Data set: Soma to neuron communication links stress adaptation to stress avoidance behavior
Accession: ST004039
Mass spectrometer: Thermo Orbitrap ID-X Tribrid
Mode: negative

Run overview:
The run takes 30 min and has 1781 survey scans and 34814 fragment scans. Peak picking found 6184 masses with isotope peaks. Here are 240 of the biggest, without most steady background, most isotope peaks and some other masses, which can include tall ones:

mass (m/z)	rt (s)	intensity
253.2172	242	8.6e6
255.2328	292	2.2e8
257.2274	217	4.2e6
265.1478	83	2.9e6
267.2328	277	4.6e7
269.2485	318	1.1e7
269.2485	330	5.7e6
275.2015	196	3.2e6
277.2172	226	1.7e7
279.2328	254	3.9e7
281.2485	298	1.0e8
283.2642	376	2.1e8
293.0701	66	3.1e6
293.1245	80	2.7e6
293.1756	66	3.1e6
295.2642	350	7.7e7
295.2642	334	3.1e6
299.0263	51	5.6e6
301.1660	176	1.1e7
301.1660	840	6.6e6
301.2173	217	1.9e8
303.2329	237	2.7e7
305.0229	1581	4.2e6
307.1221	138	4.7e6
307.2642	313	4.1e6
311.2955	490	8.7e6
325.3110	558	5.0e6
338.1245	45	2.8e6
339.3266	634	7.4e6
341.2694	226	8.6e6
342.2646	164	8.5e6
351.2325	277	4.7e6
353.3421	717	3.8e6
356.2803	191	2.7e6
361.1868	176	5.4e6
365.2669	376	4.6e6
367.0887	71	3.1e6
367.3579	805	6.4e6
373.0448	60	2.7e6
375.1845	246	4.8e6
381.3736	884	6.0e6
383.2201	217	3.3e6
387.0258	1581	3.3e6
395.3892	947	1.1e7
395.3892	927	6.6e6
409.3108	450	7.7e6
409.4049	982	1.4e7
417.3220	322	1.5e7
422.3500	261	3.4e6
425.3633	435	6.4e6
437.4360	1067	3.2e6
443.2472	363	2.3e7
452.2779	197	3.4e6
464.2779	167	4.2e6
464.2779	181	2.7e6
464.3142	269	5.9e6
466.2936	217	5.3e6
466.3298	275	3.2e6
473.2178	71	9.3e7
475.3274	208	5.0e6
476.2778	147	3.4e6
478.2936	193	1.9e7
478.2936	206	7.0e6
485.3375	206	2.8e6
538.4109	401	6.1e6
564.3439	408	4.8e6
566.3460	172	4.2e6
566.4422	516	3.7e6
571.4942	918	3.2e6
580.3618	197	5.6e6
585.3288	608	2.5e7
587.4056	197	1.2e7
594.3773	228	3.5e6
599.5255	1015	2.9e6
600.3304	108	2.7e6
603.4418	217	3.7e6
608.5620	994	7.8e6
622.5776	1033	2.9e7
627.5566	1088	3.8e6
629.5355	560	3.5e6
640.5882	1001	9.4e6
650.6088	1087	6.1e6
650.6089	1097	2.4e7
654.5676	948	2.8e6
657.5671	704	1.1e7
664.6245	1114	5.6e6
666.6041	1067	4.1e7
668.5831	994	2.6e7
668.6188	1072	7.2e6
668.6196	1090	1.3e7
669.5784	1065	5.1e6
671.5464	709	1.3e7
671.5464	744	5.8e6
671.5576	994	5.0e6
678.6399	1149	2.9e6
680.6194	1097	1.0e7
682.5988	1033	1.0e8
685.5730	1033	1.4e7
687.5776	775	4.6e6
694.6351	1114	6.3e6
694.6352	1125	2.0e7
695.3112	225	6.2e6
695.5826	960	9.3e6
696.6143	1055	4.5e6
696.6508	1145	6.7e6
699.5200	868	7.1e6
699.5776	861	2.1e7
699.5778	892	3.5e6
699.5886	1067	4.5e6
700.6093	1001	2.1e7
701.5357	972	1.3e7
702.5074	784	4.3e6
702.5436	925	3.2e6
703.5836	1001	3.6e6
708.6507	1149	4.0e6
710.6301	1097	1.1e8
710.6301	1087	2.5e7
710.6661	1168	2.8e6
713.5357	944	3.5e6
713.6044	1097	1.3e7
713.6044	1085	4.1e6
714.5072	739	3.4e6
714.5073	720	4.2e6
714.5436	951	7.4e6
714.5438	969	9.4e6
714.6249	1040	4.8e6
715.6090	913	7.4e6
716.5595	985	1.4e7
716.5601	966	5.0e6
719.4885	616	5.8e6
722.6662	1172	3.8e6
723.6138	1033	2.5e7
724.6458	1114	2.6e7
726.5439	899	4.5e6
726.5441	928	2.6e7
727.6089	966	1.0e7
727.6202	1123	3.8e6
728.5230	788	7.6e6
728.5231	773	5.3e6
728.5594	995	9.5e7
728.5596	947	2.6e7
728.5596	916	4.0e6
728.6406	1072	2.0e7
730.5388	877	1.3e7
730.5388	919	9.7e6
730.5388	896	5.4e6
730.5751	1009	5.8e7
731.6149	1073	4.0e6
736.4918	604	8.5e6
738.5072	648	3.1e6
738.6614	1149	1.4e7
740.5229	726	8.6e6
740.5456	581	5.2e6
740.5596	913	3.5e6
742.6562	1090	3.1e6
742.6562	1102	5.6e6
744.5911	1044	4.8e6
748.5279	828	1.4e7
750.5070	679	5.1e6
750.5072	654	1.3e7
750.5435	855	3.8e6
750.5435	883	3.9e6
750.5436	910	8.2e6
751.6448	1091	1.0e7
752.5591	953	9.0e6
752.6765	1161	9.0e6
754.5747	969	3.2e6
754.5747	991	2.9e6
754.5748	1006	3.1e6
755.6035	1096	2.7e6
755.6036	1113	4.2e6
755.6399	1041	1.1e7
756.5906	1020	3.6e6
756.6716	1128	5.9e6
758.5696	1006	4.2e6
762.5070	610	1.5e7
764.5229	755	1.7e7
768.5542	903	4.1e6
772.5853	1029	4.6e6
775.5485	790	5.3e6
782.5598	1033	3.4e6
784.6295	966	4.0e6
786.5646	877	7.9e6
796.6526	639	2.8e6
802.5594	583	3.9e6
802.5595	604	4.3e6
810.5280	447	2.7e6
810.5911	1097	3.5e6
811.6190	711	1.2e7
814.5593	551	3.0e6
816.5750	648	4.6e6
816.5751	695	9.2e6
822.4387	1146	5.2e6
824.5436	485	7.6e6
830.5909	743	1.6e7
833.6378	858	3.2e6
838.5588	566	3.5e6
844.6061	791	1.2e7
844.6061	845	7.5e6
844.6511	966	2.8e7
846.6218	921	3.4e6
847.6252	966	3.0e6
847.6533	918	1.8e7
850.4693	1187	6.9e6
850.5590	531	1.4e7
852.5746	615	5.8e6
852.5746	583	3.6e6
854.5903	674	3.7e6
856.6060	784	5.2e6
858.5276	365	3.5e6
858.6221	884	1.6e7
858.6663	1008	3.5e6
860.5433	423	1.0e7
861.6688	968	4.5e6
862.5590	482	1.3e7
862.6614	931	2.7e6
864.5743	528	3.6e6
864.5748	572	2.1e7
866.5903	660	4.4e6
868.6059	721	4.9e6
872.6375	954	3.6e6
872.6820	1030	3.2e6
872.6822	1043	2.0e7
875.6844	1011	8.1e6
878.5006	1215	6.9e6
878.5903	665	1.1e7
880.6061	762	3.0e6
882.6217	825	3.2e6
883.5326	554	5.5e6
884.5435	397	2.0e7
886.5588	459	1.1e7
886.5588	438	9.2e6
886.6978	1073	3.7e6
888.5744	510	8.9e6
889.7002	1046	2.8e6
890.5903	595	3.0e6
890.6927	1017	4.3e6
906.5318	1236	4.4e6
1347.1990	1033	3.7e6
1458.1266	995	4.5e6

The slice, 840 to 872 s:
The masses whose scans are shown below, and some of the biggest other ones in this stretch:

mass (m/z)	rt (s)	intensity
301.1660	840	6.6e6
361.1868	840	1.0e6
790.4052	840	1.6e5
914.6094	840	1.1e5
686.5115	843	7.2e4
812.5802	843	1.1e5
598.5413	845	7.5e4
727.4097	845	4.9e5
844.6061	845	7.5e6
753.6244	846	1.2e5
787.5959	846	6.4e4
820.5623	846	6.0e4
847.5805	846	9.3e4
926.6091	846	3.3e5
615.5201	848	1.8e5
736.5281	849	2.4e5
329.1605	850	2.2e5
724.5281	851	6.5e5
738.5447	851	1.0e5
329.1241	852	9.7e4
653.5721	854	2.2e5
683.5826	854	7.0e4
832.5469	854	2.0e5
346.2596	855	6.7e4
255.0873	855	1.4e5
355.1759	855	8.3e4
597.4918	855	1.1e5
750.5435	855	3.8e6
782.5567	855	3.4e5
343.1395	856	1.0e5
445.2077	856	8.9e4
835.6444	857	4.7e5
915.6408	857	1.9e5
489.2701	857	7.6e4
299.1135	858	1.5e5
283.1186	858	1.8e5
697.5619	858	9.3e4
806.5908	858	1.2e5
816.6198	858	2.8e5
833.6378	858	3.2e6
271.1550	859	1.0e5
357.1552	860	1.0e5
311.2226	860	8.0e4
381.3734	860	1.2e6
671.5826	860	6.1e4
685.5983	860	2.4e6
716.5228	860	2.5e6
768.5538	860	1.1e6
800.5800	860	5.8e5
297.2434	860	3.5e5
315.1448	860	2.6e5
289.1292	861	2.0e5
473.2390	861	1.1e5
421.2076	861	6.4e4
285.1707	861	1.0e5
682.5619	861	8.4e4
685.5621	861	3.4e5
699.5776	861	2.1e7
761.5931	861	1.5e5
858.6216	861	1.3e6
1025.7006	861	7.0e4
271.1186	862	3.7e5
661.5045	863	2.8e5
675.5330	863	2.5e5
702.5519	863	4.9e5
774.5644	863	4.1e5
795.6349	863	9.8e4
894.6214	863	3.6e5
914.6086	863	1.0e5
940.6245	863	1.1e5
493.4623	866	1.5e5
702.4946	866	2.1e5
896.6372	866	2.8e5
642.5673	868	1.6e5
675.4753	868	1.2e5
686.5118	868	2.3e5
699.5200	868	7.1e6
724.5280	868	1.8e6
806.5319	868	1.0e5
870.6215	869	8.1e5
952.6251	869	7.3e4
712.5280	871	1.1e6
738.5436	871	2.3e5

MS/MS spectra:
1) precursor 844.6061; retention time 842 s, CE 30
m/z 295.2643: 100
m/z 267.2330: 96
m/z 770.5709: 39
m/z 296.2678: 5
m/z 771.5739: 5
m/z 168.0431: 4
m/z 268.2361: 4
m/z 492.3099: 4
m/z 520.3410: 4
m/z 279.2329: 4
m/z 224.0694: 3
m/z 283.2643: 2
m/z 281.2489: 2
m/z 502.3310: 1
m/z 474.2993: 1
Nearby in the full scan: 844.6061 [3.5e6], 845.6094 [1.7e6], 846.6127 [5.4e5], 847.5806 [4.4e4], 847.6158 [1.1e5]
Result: The fragments point to phosphatidylcholine: PC 17:1_19:1, C44H84NO8P, [M+CH3COO]-. Double-bond positions are not determined.
Peaks: m/z 168.0431 C4H11NO4P-; m/z 267.2330 C17H31O2-; m/z 295.2643 C19H35O2-; m/z 492.3099 C24H47NO7P-; m/z 770.5709 C43H81NO8P-

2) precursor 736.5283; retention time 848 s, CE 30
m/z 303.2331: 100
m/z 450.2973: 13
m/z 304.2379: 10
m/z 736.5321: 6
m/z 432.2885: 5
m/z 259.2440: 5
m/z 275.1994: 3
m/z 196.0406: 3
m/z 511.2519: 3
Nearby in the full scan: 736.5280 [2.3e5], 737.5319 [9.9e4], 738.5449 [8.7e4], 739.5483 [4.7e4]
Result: C42H75NO7P-; most likely C42H76NO7P as [M-H]-. No structure assigned. Likely class: Glycerophospholipids.
Peaks: m/z 259.2440 C19H31-; m/z 303.2331 C20H31O2-; m/z 432.2885 C22H43NO5P-; m/z 736.5321 C42H75NO7P- (precursor)

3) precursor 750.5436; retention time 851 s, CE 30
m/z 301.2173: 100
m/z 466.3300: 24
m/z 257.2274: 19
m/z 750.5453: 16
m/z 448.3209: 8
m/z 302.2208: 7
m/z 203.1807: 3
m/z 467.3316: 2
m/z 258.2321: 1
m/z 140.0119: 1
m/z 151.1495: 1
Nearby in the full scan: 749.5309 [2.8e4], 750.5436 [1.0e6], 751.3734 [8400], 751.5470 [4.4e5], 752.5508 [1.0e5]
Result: C43H77NO7P-; most likely C43H78NO7P as [M-H]-. No structure assigned. Likely class: Glycerophospholipids.
Peaks: m/z 257.2274 C19H29-; m/z 301.2173 C20H29O2-; m/z 448.3209 C23H47NO5P-; m/z 466.3300 C23H49NO6P-; m/z 750.5453 C43H77NO7P- (precursor)

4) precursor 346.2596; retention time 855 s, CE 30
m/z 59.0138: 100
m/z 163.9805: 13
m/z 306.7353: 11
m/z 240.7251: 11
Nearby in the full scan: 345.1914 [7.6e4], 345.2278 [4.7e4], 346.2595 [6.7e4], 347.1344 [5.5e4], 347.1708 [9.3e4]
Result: Ion formula C18H36NO5-; adduct and structure open.
Peaks: m/z 59.0138 C2H3O2-

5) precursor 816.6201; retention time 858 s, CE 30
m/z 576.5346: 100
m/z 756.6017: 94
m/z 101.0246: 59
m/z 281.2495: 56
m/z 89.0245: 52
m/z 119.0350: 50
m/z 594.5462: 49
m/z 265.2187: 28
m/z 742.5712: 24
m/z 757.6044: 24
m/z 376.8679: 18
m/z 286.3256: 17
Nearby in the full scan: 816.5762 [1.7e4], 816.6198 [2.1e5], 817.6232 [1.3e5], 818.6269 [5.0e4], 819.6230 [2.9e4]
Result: C45H86NO11-; most likely C43H83NO9 as [M+CH3COO]-. No structure assigned. Likely class: Sphingolipids.
Peaks: m/z 89.0245 C3H5O3-; m/z 101.0246 C4H5O3-; m/z 119.0350 C4H7O4-; m/z 281.2495 C18H33O2-; m/z 576.5346 C37H70NO3-; m/z 594.5462 C37H72NO4-

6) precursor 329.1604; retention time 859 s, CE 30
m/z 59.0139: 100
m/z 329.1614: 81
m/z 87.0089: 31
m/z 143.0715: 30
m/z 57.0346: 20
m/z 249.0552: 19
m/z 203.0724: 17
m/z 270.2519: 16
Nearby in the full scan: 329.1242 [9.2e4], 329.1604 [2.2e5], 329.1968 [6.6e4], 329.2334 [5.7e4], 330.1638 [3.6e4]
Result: Ion formula C16H25O7-; adduct and structure open.
Peaks: m/z 57.0346 C3H5O-; m/z 59.0139 C2H3O2-; m/z 87.0089 C3H3O3-; m/z 143.0715 C7H11O3-; m/z 329.1614 C16H25O7- (precursor)

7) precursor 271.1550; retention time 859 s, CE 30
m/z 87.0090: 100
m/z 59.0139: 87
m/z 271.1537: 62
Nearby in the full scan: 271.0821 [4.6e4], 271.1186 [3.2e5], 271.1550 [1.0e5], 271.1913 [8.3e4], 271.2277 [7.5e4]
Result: Ion formula probably C14H23O5-. The spectrum may be mixed.
Peaks: m/z 59.0139 C2H3O2-; m/z 87.0090 C3H3O3-; m/z 271.1537 C14H23O5- (precursor)

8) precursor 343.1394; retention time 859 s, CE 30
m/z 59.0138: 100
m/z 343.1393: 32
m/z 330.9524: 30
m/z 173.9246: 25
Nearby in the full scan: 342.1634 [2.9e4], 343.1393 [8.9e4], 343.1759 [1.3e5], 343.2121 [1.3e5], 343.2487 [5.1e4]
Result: Ion formula probably C16H23O8-. The spectrum may be mixed.
Peaks: m/z 59.0138 C2H3O2-; m/z 343.1393 C16H23O8- (precursor)

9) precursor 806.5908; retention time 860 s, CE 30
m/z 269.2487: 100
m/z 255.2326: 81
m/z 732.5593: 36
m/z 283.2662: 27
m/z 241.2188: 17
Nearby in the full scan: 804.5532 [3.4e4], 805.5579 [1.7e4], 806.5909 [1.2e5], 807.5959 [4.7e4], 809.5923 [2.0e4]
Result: Ion formula C43H85NO10P-; adduct and structure open. Likely class: Glycerophospholipids.
Peaks: m/z 255.2326 C16H31O2-; m/z 269.2487 C17H33O2-

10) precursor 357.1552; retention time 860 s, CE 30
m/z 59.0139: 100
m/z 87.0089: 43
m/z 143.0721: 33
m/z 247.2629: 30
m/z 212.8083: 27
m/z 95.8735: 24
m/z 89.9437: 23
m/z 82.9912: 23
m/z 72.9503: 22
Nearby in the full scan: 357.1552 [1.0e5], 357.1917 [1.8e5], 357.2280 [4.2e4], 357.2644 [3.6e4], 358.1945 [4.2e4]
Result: Ion formula probably C17H25O8-. The spectrum may be mixed.
Peaks: m/z 59.0139 C2H3O2-; m/z 87.0089 C3H3O3-; m/z 143.0721 C7H11O3-

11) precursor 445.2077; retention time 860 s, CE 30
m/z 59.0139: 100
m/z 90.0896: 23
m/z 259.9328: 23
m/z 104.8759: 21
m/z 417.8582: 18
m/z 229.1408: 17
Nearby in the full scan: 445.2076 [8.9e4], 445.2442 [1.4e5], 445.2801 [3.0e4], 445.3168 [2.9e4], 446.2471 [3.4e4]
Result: Ion formula probably C21H33O10-. A better scan would help confirm this. The spectrum may be mixed.

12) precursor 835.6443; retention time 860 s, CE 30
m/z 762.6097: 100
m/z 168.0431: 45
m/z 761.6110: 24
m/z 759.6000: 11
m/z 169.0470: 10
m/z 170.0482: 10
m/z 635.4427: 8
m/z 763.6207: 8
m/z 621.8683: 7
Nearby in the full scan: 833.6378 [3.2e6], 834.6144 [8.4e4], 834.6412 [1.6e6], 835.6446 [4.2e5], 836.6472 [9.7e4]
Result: Ion formula probably C45H90N2O9P-. What was isolated is the M+2 isotope of that ion.

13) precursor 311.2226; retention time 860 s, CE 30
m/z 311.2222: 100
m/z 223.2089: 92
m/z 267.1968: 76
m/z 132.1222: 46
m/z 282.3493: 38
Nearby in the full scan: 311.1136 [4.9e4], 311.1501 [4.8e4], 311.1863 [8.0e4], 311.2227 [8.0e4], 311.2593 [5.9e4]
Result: Ion formula probably C18H31O4-. The spectrum may be mixed.

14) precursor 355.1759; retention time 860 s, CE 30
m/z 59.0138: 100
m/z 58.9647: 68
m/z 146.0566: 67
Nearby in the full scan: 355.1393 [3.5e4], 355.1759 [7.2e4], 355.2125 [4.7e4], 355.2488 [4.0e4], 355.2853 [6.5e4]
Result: Ion formula probably C18H27O7-. A better scan would help confirm this. The spectrum may be mixed.

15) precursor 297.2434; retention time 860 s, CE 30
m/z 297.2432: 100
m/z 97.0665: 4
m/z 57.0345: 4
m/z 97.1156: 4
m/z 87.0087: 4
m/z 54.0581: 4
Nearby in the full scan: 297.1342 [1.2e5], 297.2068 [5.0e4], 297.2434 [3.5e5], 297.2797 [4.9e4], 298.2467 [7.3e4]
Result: C18H33O3-; most likely C18H34O3 as [M-H]-. No structure assigned.
Peaks: m/z 57.0345 C3H5O-; m/z 87.0087 C3H3O3-; m/z 97.0665 C6H9O-; m/z 297.2432 C18H33O3- (precursor)
Candidates for C18H34O3 [M-H]-, with the chance of each: methyl 2-tetradecyloxirane-2-carboxylate, CCCCCCCCCCCCCCC1(C(=O)OC)CO1: 25%; 7-Keto-stearic acid, CCCCCCCCCCCC(=O)CCCCCC(=O)O: 7%; other: 68%

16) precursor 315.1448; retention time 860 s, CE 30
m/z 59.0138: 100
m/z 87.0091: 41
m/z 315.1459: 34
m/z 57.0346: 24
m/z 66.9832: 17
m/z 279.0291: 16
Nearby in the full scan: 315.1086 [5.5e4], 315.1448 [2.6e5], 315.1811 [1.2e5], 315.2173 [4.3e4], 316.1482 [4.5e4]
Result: Ion formula probably C15H23O7-. A better scan would help confirm this.
Peaks: m/z 57.0346 C3H5O-; m/z 59.0138 C2H3O2-; m/z 87.0091 C3H3O3-; m/z 315.1459 C15H23O7- (precursor)

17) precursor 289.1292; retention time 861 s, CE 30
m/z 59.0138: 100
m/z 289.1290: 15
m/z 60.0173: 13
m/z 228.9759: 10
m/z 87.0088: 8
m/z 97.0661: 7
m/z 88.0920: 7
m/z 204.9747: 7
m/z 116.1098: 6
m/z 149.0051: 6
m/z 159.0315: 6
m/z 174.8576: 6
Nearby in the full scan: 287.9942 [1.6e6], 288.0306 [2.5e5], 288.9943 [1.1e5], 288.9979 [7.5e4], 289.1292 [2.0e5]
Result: Ion formula C13H21O7-; adduct and structure open. A better scan would help confirm this. The spectrum may be mixed.
Peaks: m/z 59.0138 C2H3O2-; m/z 87.0088 C3H3O3-; m/z 97.0661 C6H9O-; m/z 289.1290 C13H21O7- (precursor)

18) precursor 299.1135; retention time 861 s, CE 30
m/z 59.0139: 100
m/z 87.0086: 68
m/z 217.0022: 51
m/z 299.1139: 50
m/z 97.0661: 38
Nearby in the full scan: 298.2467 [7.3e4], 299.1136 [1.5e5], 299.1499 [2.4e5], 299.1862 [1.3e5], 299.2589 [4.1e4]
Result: Ion formula probably C14H19O7-. A better scan would help confirm this. The spectrum may be mixed.
Peaks: m/z 59.0139 C2H3O2-; m/z 87.0086 C3H3O3-; m/z 97.0661 C6H9O-; m/z 299.1139 C14H19O7- (precursor)

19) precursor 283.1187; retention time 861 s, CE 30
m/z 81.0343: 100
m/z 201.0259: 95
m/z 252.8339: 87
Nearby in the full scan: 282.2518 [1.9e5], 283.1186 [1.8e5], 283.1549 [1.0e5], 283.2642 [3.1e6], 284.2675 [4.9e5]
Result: Ion formula probably C14H19O6-. A better scan would help confirm this. The spectrum may be mixed.

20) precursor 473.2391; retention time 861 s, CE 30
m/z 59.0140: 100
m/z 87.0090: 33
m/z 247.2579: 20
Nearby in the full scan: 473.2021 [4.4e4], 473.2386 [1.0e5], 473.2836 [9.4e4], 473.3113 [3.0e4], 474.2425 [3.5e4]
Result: Ion formula probably C23H37O10-. A better scan would help confirm this. The spectrum may be mixed.
Peaks: m/z 59.0140 C2H3O2-; m/z 87.0090 C3H3O3-

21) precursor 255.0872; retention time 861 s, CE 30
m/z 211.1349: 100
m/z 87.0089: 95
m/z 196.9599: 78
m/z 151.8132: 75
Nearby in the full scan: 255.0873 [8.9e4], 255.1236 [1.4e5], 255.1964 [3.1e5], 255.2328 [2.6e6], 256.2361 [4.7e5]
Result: Ion formula probably C12H15O6-. The spectrum may be mixed.

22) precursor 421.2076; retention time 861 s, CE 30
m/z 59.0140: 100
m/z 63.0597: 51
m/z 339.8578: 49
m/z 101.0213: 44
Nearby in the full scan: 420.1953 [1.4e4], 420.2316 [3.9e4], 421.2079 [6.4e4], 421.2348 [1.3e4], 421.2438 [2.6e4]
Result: Ion formula probably C19H33O10-. Much of the strong signal is not assigned to this ion.

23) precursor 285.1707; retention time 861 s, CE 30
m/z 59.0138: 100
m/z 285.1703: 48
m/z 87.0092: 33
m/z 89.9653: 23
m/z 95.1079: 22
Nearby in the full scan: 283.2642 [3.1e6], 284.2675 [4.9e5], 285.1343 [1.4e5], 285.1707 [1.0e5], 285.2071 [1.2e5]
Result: Ion formula probably C15H25O5-. The spectrum may be mixed.
Peaks: m/z 59.0138 C2H3O2-; m/z 87.0092 C3H3O3-; m/z 285.1703 C15H25O5- (precursor)

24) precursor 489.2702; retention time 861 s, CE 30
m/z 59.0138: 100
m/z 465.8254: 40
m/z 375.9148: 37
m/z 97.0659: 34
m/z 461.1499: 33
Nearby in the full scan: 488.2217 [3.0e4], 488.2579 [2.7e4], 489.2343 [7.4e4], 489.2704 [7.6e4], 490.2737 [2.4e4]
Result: Ion formula probably C24H41O10-. A better scan would help confirm this. The spectrum may be mixed.
Peaks: m/z 59.0138 C2H3O2-; m/z 97.0659 C6H9O-

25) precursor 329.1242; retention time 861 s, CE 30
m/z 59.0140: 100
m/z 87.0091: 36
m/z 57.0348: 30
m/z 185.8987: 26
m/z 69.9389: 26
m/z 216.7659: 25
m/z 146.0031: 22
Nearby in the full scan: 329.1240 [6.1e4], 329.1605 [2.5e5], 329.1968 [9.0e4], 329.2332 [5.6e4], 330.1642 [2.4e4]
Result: Ion formula probably C15H21O8-. The spectrum may be mixed.
Peaks: m/z 57.0348 C3H5O-; m/z 59.0140 C2H3O2-; m/z 87.0091 C3H3O3-

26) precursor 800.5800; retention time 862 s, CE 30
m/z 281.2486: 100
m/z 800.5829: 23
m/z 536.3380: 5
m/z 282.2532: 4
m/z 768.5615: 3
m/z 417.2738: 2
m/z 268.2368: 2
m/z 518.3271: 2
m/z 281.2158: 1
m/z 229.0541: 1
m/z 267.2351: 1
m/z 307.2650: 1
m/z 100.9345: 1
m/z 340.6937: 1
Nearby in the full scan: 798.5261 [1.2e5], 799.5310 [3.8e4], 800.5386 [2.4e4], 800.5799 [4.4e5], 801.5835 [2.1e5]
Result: C44H83NO9P-; most likely C44H84NO9P as [M-H]-. No structure assigned. Likely class: Glycerophospholipids.
Peaks: m/z 281.2486 C18H33O2-; m/z 800.5829 C44H83NO9P- (precursor)

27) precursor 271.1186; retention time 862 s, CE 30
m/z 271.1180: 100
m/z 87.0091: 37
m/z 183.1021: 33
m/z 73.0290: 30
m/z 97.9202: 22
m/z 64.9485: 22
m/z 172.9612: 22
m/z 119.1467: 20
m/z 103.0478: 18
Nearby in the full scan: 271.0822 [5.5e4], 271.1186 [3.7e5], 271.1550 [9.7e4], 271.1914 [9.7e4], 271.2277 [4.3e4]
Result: Ion formula C13H19O6-; adduct and structure open. A better scan would help confirm this.

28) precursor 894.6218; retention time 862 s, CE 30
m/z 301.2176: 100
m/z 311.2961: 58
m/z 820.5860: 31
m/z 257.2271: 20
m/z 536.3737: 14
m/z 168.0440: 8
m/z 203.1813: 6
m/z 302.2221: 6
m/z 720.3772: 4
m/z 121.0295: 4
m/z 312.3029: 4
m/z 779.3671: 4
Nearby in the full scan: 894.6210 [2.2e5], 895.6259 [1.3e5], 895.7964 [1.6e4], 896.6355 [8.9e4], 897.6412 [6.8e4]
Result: The fragments point to phosphatidylcholine: PC 20:0_20:5, C48H86NO8P, [M+CH3COO]-. Double-bond positions are not determined.
Peaks: m/z 121.0295 C7H5O2-; m/z 168.0440 C4H11NO4P-; m/z 203.1813 C15H23-; m/z 257.2271 C19H29-; m/z 301.2176 C20H29O2-; m/z 311.2961 C20H39O2-; m/z 820.5860 C47H83NO8P-

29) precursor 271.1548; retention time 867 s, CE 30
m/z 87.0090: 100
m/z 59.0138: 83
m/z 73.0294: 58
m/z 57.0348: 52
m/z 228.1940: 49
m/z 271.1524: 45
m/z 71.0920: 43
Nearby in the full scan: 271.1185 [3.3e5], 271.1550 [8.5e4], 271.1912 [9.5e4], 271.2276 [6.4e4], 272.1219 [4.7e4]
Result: Ion formula C14H23O5-; adduct and structure open.
Peaks: m/z 57.0348 C3H5O-; m/z 59.0138 C2H3O2-; m/z 73.0294 C3H5O2-; m/z 87.0090 C3H3O3-; m/z 271.1524 C14H23O5- (precursor)

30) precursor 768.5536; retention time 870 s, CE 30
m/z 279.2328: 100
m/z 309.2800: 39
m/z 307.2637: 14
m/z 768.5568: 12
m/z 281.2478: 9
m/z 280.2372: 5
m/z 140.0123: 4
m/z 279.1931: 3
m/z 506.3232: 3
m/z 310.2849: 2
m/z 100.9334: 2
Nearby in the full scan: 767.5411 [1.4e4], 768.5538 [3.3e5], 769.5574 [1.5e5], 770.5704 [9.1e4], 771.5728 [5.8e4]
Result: phosphatidylethanolamine; PE 18:2_20:1; C43H80NO8P; [M-H]-. Chain lengths come from the fragments; sn-positions and double-bond positions are open.
Peaks: m/z 279.2328 C18H31O2-; m/z 281.2478 C18H33O2-; m/z 307.2637 C20H35O2-; m/z 309.2800 C20H37O2-; m/z 768.5568 C43H79NO8P- (precursor)

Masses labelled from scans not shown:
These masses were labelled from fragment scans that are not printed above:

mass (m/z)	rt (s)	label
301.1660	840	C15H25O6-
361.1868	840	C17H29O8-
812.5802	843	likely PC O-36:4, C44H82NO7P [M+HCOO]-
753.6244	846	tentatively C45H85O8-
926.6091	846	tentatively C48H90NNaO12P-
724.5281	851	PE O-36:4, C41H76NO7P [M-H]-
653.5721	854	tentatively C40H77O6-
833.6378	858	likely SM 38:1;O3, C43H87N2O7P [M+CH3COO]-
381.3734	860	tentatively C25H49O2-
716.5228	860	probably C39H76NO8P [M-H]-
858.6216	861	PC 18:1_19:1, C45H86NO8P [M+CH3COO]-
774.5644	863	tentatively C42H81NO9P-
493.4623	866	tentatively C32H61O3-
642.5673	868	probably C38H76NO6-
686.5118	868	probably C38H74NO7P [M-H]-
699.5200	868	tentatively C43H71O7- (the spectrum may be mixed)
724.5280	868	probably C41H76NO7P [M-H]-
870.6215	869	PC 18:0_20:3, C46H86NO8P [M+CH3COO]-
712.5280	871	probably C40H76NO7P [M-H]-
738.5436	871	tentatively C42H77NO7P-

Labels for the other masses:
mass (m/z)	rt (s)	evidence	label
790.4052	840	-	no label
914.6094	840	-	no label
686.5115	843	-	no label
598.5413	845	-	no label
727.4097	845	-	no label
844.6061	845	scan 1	PC 17:1_19:1, C44H84NO8P [M+CH3COO]-
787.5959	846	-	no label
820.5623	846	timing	probably [M+Cl]- of the molecule that gives 844.6061 (PC 17:1_19:1)
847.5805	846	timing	probably [M+NO3]- of the molecule that gives 844.6061 (PC 17:1_19:1)
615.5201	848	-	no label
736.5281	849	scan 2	probably C42H76NO7P [M-H]-
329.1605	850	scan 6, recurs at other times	C16H25O7- (perhaps background, or a peak's tail)
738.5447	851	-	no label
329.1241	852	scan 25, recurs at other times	tentatively C15H21O8- (the spectrum may be mixed) (perhaps background, or a peak's tail)
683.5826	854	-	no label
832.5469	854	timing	probably [M-H+CH3COONa]- of the molecule that gives 750.5435 (C43H78NO7P)
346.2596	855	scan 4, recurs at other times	C18H36NO5- (perhaps background, or a peak's tail)
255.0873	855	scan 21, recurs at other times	tentatively C12H15O6- (the spectrum may be mixed) (perhaps background, or a peak's tail)
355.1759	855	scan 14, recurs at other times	tentatively C18H27O7- (the spectrum may be mixed) (perhaps background, or a peak's tail)
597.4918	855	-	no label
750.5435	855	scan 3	probably C43H78NO7P [M-H]-
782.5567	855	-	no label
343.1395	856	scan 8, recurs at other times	tentatively C16H23O8- (the spectrum may be mixed) (perhaps background, or a peak's tail)
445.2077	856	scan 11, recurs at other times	tentatively C21H33O10- (the spectrum may be mixed) (perhaps background, or a peak's tail)
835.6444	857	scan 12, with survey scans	probably an isotope peak of 833.6378
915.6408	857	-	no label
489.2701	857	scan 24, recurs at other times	tentatively C24H41O10- (the spectrum may be mixed) (perhaps background, or a peak's tail)
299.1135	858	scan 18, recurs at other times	tentatively C14H19O7- (the spectrum may be mixed) (perhaps background, or a peak's tail)
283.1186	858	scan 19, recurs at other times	tentatively C14H19O6- (the spectrum may be mixed) (perhaps background, or a peak's tail)
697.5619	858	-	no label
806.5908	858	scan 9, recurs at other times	C43H85NO10P- (perhaps background, or a peak's tail)
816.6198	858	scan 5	probably C43H83NO9 [M+CH3COO]-
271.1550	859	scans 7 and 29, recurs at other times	tentatively C14H23O5- (the spectrum may be mixed) (perhaps background, or a peak's tail)
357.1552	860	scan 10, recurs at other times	tentatively C17H25O8- (the spectrum may be mixed) (perhaps background, or a peak's tail)
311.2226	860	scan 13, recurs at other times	tentatively C18H31O4- (the spectrum may be mixed) (perhaps background, or a peak's tail)
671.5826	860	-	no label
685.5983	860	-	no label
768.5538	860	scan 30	PE 18:2_20:1, C43H80NO8P [M-H]-
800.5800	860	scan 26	probably C44H84NO9P [M-H]-
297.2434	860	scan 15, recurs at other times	probably C18H34O3 [M-H]- (perhaps background, or a peak's tail)
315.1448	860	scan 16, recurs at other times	tentatively C15H23O7- (perhaps background, or a peak's tail)
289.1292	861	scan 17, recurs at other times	probably C13H21O7- (the spectrum may be mixed) (perhaps background, or a peak's tail)
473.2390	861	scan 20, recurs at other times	tentatively C23H37O10- (the spectrum may be mixed) (perhaps background, or a peak's tail)
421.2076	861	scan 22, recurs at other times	tentatively C19H33O10- (the spectrum may be mixed) (perhaps background, or a peak's tail)
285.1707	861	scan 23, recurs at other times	tentatively C15H25O5- (the spectrum may be mixed) (perhaps background, or a peak's tail)
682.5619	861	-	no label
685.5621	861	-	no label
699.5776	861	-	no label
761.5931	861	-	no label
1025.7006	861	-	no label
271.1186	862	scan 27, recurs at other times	probably C13H19O6- (perhaps background, or a peak's tail)
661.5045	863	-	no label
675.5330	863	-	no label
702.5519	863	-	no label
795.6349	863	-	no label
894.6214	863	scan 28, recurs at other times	PC 20:0_20:5, C48H86NO8P [M+CH3COO]- (perhaps background, or a peak's tail)
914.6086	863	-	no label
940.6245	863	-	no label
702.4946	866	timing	probably [M+NO3]- of the molecule that gives 699.5200 (tentatively C41H68O5)
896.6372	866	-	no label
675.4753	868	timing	probably [M+Cl]- of the molecule that gives 699.5200 (tentatively C41H68O5)
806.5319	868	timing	probably [M-H+CH3COONa]- of the molecule that gives 724.5280 (C41H76NO7P)
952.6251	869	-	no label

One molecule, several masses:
- At 845 s, 3 masses probably come from one molecule, PC 17:1_19:1 (C44H84NO8P): 844.6061 [M+CH3COO]-, 820.5623 [M+Cl]- and 847.5805 [M+NO3]-.
- At 855 s, 2 masses probably come from one molecule, C43H78NO7P: 750.5435 [M-H]- and 832.5469 [M-H+CH3COONa]-.
- At 868 s, 2 masses probably come from one molecule, C41H76NO7P: 724.5280 [M-H]- and 806.5319 [M-H+CH3COONa]-.
- At 868 s, 3 masses probably come from one molecule, C41H68O5: 699.5200 [M+CH3COO]-, 675.4753 [M+Cl]- and 702.4946 [M+NO3]-.